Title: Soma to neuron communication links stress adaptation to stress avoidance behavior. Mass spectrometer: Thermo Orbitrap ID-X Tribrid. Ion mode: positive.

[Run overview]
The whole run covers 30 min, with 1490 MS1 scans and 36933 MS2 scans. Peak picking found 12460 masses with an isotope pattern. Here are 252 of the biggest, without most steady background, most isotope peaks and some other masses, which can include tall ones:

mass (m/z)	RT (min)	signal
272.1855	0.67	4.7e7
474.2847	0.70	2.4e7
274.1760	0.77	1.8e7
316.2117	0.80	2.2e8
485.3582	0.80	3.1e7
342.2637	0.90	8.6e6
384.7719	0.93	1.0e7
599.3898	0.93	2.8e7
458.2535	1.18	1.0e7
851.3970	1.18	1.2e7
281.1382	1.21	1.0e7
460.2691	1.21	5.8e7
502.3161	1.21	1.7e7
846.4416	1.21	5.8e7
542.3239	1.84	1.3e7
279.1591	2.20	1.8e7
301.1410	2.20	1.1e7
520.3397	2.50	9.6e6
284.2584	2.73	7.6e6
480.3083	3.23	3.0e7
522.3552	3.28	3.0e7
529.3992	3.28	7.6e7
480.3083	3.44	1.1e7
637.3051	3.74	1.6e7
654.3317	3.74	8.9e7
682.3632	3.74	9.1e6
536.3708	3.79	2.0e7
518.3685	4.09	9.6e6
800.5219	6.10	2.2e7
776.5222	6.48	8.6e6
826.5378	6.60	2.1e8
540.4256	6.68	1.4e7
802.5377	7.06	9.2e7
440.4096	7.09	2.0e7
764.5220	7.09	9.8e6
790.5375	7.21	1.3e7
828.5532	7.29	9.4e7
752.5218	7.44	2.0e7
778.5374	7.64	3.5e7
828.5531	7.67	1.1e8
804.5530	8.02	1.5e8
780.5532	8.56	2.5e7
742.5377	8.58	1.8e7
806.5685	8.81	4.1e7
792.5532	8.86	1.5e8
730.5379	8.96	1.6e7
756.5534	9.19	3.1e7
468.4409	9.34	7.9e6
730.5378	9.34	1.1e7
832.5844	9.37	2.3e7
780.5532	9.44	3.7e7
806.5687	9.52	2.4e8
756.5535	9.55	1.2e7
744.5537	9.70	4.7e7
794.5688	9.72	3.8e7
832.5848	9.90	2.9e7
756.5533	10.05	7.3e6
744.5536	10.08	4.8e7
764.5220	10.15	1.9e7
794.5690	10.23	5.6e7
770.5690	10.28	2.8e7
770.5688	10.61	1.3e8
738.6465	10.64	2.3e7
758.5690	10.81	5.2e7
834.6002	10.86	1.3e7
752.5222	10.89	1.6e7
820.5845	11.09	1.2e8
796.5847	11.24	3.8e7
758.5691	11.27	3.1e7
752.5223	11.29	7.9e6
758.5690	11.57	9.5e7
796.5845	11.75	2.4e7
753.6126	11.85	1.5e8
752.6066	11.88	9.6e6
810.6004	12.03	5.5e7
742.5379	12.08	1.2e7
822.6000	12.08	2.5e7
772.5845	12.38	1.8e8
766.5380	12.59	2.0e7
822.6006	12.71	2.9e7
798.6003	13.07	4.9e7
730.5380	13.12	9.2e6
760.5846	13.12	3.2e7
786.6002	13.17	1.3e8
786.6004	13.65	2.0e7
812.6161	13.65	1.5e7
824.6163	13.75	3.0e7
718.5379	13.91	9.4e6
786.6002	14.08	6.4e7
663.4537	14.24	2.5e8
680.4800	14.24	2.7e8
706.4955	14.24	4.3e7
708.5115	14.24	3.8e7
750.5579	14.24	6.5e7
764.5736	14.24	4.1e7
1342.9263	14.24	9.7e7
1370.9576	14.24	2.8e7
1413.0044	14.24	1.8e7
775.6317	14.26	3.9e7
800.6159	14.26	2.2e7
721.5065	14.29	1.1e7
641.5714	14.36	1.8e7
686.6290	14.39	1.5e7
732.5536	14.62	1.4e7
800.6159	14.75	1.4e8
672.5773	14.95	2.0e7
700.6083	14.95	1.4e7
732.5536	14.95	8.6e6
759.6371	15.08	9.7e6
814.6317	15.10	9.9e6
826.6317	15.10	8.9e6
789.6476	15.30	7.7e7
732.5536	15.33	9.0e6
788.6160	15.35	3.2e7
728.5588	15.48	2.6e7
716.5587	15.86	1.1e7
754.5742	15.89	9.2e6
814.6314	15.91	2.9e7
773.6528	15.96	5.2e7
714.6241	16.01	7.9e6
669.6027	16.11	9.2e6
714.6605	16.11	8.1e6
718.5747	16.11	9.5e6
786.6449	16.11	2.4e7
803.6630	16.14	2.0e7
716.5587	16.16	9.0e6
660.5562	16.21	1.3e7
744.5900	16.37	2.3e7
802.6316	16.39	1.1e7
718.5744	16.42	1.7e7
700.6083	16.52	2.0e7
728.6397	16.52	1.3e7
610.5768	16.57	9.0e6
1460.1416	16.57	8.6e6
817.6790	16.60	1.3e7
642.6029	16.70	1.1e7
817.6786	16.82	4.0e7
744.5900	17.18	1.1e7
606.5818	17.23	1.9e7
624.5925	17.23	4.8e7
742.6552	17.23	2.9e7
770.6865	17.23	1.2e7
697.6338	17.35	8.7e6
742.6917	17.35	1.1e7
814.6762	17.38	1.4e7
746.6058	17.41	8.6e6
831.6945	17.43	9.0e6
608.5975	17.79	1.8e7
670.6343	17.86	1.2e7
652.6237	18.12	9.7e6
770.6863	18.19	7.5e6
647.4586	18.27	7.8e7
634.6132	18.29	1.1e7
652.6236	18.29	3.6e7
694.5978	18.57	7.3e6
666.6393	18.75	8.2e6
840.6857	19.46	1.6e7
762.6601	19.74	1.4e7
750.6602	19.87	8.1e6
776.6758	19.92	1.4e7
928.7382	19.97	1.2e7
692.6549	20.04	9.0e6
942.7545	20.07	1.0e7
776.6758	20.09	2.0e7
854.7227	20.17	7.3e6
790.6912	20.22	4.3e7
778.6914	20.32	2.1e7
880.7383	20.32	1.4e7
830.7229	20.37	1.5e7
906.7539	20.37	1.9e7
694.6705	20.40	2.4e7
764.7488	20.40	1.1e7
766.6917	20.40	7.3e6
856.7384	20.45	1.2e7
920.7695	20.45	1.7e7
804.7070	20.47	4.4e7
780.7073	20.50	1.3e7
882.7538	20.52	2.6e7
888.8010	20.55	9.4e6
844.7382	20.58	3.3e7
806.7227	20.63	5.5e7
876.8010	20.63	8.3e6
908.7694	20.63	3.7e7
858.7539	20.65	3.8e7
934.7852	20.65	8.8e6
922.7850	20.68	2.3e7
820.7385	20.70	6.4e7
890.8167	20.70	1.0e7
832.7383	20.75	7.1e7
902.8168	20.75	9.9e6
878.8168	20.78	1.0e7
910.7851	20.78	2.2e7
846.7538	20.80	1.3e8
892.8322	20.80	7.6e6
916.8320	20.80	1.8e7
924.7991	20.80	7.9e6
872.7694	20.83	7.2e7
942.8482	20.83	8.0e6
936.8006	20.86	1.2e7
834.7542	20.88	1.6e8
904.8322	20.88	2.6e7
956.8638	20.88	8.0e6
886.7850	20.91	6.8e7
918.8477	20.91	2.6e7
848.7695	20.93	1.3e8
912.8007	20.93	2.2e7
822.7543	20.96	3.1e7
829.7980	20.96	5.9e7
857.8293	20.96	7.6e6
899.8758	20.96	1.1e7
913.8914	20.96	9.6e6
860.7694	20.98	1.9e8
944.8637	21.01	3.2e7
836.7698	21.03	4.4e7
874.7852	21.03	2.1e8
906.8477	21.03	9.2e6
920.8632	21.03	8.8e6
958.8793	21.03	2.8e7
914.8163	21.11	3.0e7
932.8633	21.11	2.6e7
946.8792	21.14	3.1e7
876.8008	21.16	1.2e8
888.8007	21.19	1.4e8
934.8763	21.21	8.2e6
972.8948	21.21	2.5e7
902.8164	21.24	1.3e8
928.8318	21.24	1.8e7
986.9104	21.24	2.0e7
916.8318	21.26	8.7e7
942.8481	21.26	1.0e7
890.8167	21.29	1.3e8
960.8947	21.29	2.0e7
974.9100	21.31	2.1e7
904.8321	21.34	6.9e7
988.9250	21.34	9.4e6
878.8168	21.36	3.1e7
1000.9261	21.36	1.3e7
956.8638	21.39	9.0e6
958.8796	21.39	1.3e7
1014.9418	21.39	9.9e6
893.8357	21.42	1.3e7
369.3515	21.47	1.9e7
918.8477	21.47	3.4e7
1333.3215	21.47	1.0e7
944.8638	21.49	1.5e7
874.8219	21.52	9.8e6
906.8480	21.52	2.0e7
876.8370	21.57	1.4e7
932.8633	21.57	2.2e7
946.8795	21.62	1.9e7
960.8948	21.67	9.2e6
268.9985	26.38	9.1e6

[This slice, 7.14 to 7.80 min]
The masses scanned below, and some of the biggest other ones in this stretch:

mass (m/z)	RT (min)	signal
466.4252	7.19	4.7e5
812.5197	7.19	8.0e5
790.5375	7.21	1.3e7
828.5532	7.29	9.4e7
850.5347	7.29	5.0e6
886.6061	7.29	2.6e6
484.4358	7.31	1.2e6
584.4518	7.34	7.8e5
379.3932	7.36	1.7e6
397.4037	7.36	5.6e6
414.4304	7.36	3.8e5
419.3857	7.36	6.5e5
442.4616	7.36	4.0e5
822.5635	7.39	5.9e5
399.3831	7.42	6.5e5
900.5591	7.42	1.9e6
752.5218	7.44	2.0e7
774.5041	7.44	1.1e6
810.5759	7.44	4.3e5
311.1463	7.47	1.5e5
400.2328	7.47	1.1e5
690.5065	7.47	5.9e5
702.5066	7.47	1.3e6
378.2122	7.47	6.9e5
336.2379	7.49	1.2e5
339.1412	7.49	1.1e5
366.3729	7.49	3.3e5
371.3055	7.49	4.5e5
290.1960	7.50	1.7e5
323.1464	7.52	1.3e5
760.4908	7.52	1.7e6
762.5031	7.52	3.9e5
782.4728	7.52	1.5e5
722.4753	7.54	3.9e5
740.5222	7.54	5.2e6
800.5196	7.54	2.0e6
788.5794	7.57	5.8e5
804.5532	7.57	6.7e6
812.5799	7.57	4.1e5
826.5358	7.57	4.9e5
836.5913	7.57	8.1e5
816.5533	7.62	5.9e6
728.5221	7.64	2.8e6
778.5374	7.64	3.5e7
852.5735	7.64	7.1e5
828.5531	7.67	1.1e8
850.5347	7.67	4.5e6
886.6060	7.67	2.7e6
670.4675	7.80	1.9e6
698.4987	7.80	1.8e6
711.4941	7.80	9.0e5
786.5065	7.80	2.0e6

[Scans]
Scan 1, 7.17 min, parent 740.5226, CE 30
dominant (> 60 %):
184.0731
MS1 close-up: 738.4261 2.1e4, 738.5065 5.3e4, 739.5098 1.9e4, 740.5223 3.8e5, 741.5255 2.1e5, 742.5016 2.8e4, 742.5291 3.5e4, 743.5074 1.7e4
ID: Ion formula probably C41H75NO8P+.
Fragment ions:
184.0731: C5H15NO4P+

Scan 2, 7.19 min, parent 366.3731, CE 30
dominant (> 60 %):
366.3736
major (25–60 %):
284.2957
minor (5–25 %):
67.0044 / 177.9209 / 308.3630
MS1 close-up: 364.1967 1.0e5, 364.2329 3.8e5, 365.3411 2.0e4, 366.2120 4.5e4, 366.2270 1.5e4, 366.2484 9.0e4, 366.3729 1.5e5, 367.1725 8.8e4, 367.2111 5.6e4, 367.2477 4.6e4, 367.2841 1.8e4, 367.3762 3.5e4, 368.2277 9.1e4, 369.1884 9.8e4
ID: Ion formula probably C24H48NO+. The spectrum may be mixed.

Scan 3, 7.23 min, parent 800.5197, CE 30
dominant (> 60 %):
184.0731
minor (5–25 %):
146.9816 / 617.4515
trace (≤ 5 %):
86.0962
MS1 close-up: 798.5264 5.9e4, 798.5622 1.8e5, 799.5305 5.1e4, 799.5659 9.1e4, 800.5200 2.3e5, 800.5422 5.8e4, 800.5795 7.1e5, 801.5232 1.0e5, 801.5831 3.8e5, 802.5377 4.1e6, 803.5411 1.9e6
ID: Ion C46H75NO8P+, likely [M+H]+ of C46H74NO8P; structure open. Confidence 0.95. Class: Glycerophospholipids.
Fragment ions:
86.0962: C5H12N+
184.0731: C5H15NO4P+
617.4515: C34H66O7P+

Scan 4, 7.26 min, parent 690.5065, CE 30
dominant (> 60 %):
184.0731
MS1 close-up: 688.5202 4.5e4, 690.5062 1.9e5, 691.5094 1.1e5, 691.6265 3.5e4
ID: [M+H]+ of PC 29:1, C37H72NO8P (rule-based lipid annotation).
Fragment ions:
184.0731: C5H15NO4P+

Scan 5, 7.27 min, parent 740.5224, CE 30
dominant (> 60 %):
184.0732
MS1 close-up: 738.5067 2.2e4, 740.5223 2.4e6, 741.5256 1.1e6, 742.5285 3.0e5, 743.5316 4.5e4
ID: Ion formula probably C41H75NO8P+.
Fragment ions:
184.0732: C5H15NO4P+

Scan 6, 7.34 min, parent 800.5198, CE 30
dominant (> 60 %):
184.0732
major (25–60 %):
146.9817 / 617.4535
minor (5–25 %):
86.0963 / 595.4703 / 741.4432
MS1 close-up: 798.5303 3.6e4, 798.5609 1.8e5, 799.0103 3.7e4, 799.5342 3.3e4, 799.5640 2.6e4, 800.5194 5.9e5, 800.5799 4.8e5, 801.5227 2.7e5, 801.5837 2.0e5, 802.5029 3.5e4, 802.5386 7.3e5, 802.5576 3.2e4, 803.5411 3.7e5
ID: Composition C44H76NNaO8P+; not identified further. Confidence 0.98. Class: Glycerophospholipids.
Fragment ions:
86.0963: C5H12N+
146.9817: C2H5NaO4P+
741.4432: C41H67NaO8P+ (C3H9N lost)

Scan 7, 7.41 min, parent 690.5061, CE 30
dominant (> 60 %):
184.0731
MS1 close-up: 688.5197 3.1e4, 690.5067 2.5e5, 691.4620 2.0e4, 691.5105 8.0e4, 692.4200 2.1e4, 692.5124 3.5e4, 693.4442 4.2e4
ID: Level 3: PC 29:1 | C37H72NO8P | [M+H]+.
Fragment ions:
184.0731: C5H15NO4P+

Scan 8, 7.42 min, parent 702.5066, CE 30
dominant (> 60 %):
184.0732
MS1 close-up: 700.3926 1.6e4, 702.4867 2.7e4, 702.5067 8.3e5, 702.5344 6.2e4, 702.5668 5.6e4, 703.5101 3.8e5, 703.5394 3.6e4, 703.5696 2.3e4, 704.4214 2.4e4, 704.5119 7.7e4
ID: Ion C38H73NO8P+, likely [M+H]+ of C38H72NO8P; structure open. Confidence 0.90. Class: Glycerophospholipids.
Fragment ions:
184.0732: C5H15NO4P+

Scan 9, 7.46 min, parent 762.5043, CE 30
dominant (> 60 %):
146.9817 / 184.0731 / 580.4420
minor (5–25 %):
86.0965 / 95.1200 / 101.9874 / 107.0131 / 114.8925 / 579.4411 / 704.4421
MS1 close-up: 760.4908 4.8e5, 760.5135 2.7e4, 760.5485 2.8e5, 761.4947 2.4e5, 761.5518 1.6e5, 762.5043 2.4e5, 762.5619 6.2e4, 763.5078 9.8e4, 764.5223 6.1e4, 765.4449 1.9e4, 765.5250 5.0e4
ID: Composition C41H74NNaO8P+; not identified further. Confidence 0.96. Class: Glycerophospholipids.
Fragment ions:
86.0965: C5H12N+
146.9817: C2H5NaO4P+
579.4411: C38H59O4+

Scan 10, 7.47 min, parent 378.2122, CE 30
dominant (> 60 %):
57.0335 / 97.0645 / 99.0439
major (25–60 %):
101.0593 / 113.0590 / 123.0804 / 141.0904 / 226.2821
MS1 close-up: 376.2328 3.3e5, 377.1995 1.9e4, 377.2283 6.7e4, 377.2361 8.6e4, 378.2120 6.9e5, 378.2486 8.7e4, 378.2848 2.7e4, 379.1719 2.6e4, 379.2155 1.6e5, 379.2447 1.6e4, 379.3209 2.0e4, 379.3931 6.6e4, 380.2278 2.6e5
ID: Ion C17H32NO8+, likely [M+NH4]+ of C17H28O8; structure open. Confidence 0.90.
Ranked candidates for C17H28O8 [M+NH4]+:
C(OCC(COCC1CO1)(COCC1CO1)COCC1CO1)C1CO1 0.29
CCC(=O)OCC(COC(=O)CC)(COC(=O)CC)COC(=O)CC 0.05
not listed 0.66
Fragment ions:
57.0335: C3H5O+
97.0645: C6H9O+
99.0439: C5H7O2+
101.0593: C5H9O2+
113.0590: C6H9O2+
123.0804: C8H11O+
141.0904: C8H13O2+

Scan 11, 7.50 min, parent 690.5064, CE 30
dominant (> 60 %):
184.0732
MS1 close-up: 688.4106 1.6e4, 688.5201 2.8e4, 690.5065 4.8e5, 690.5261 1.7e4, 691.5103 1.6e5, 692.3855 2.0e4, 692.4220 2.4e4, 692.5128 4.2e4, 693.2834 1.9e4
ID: Level 3: PC 29:1 | C37H72NO8P | [M+H]+.
Fragment ions:
184.0732: C5H15NO4P+

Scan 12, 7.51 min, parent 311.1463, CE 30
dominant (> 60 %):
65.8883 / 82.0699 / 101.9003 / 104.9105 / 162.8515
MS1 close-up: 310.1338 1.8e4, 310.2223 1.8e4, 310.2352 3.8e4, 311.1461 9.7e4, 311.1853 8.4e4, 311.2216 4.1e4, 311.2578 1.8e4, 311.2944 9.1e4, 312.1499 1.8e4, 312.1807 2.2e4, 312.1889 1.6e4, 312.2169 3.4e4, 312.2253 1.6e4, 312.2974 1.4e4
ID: Ion formula probably C14H24NaO6+. This ion alone may not settle the call. Much of the strong signal is not assigned to this ion. The spectrum may be mixed.

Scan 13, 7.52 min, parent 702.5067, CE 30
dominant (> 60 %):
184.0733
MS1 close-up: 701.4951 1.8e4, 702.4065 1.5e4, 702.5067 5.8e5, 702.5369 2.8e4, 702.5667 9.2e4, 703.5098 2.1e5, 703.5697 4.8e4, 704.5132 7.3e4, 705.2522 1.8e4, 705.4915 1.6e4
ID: phosphatidylcholine; PC 30:2; C38H72NO8P; [M+H]+.
Fragment ions:
184.0733: C5H15NO4P+

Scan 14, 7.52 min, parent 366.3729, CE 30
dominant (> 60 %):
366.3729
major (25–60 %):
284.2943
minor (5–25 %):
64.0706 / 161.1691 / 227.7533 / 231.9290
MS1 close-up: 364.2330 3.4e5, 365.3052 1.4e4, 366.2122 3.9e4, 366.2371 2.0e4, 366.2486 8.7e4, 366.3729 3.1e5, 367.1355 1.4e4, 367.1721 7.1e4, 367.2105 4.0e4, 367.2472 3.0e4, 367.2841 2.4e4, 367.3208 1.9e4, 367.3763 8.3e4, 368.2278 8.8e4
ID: Composition C24H48NO+; not identified further. Confidence 0.91.
Fragment ions:
284.2943: C18H38NO+ (C6H10 lost)
366.3729: C24H48NO+ (precursor)

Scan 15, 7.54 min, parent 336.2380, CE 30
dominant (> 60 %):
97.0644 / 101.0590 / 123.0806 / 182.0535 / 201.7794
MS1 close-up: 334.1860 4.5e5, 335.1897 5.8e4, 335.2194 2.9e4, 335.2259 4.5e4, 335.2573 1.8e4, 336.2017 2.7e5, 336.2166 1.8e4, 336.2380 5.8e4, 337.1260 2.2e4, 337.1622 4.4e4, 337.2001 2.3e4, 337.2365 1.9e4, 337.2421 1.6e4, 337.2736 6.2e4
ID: Composition C16H34NO6+; not identified further. Confidence 0.90.
Fragment ions:
97.0644: C6H9O+
101.0590: C5H9O2+
123.0806: C8H11O+

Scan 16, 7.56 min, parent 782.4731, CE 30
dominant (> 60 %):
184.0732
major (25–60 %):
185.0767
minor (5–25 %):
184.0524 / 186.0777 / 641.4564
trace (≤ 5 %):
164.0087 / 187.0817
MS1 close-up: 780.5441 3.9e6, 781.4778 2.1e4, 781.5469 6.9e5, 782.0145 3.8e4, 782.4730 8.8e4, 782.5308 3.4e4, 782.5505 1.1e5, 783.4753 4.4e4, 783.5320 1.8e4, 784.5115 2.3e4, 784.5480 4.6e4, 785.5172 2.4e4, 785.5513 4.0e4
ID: Composition C43H70NNaO8P+; not identified further. Confidence 0.98. Class: Glycerophospholipids. This ion alone may not settle the call.
Fragment ions:
164.0087: C2H8NNaO4P+

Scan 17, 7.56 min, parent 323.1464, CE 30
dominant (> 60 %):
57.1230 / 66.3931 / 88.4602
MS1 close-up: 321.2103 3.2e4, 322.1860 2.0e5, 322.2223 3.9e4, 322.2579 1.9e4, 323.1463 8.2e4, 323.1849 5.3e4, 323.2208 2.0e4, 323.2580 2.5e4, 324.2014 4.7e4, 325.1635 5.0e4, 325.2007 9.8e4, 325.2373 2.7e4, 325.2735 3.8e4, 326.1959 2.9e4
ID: Ion formula probably C15H24NaO6+. This ion alone may not settle the call. Much of the strong signal is not assigned to this ion. The spectrum may be mixed.

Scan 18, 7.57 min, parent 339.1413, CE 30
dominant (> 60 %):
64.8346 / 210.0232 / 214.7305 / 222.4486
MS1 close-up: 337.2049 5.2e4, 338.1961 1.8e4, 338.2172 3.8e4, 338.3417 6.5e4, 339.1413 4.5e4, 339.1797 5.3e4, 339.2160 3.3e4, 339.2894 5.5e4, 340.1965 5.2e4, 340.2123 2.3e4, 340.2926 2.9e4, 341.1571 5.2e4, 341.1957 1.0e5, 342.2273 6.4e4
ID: Composition C15H24NaO7+; not identified further. This ion alone may not settle the call. Much of the strong signal is not assigned to this ion. The spectrum may be mixed.

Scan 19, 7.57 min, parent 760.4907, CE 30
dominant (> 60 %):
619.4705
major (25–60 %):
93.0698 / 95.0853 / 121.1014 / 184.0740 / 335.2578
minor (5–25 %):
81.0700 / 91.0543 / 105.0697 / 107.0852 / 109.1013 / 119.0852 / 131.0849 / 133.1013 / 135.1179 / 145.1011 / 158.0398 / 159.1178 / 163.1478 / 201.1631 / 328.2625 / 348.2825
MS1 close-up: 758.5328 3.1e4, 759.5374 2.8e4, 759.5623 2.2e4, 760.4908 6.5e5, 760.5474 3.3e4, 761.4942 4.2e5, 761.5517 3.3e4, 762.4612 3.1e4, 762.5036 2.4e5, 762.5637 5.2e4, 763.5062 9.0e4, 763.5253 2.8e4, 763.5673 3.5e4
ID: Composition C43H71NO8P+; not identified further. Confidence 1.00. Class: Glycerophospholipids.
Fragment ions:
81.0700: C6H9+
91.0543: C7H7+
93.0698: C7H9+
95.0853: C7H11+
105.0697: C8H9+
107.0852: C8H11+
109.1013: C8H13+
119.0852: C9H11+
121.1014: C9H13+
131.0849: C10H11+
133.1013: C10H13+
145.1011: C11H13+
163.1478: C12H19+
184.0740: C5H15NO4P+
201.1631: C15H21+
328.2625: C22H34NO+
335.2578: C21H35O3+
619.4705: C41H63O4+

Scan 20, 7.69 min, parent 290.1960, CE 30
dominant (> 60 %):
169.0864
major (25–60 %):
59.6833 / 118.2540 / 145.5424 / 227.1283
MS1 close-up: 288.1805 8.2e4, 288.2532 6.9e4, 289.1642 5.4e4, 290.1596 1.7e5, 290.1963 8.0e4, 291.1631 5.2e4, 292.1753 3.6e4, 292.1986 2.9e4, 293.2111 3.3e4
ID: Ion formula probably C14H28NO5+. This scan alone may not settle the call. Much of the strong signal is not assigned to this ion. The spectrum may be mixed.

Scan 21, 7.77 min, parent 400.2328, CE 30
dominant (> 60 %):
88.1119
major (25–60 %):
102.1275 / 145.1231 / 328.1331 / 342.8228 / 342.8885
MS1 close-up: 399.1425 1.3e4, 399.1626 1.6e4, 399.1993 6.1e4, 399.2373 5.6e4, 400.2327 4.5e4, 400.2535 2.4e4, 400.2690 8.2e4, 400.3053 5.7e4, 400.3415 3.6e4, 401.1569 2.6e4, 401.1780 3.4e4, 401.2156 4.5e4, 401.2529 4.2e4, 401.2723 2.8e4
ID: Ion formula probably C20H34NO7+. Confidence 0.58. The spectrum may be mixed.
Fragment ions:
88.1119: C5H14N+
102.1275: C6H16N+
145.1231: C8H17O2+

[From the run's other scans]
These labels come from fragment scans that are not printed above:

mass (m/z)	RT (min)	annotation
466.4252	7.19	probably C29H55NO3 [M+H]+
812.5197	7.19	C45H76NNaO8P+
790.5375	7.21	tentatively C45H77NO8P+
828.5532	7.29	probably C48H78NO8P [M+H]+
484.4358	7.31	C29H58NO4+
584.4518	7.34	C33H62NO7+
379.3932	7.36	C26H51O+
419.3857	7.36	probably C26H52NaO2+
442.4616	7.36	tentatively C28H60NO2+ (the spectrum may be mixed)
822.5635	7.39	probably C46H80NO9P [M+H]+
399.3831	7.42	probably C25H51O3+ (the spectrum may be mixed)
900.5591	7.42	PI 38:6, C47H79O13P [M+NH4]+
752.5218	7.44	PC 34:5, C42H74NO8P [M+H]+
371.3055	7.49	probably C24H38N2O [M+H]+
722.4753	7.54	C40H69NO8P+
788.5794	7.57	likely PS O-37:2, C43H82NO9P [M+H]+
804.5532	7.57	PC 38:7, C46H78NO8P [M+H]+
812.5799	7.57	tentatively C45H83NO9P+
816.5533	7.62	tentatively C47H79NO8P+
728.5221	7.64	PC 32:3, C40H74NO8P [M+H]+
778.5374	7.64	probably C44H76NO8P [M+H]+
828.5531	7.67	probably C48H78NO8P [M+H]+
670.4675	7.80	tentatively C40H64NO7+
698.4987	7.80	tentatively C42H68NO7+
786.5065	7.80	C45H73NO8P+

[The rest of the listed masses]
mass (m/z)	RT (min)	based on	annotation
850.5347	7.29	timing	probably [M+Na]+ of the molecule that gives 828.5532 (C48H78NO8P)
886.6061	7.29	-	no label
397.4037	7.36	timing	probably [M+H]+ of the molecule that gives 419.3857 (C26H52O2)
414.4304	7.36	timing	probably [M+NH4]+ of the molecule that gives 419.3857 (C26H52O2)
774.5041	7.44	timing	probably [M+Na]+ of the molecule that gives 752.5218 (PC 34:5)
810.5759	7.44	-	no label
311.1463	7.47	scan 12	tentatively C14H24NaO6+ (the spectrum may be mixed)
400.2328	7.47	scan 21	tentatively C20H34NO7+ (the spectrum may be mixed)
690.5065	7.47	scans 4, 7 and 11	PC 29:1, C37H72NO8P [M+H]+
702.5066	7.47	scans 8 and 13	PC 30:2, C38H72NO8P [M+H]+
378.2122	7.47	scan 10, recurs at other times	probably C17H28O8 [M+NH4]+ (perhaps background, or a peak's tail)
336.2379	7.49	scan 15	C16H34NO6+
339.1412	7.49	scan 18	probably C15H24NaO7+ (the spectrum may be mixed)
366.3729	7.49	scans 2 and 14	tentatively C24H48NO+ (the spectrum may be mixed)
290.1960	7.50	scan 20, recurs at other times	tentatively C14H28NO5+ (the spectrum may be mixed) (perhaps background, or a peak's tail)
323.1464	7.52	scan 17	tentatively C15H24NaO6+ (the spectrum may be mixed)
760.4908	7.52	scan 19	C43H71NO8P+
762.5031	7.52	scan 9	C41H74NNaO8P+
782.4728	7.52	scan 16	probably C43H70NNaO8P+
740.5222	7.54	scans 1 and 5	tentatively C41H75NO8P+
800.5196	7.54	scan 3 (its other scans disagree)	probably C46H74NO8P [M+H]+
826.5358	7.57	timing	probably [M+Na]+ of the molecule that gives 804.5532 (PC 38:7)
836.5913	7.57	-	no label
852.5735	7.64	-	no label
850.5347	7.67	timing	probably [M+Na]+ of the molecule that gives 828.5531 (C48H78NO8P)
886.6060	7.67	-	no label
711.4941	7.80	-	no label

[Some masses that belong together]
- At 7.29 min, 2 masses probably come from one molecule, C48H78NO8P: 828.5532 [M+H]+ and 850.5347 [M+Na]+.
- At 7.36 min, 3 masses probably come from one molecule, C26H52O2: 419.3857 [M+Na]+, 397.4037 [M+H]+ and 414.4304 [M+NH4]+.
- At 7.44 min, 2 masses probably come from one molecule, PC 34:5 (C42H74NO8P): 752.5218 [M+H]+ and 774.5041 [M+Na]+.
- At 7.57 min, 2 masses probably come from one molecule, PC 38:7 (C46H78NO8P): 804.5532 [M+H]+ and 826.5358 [M+Na]+.
- At 7.67 min, 2 masses probably come from one molecule, C48H78NO8P: 828.5531 [M+H]+ and 850.5347 [M+Na]+.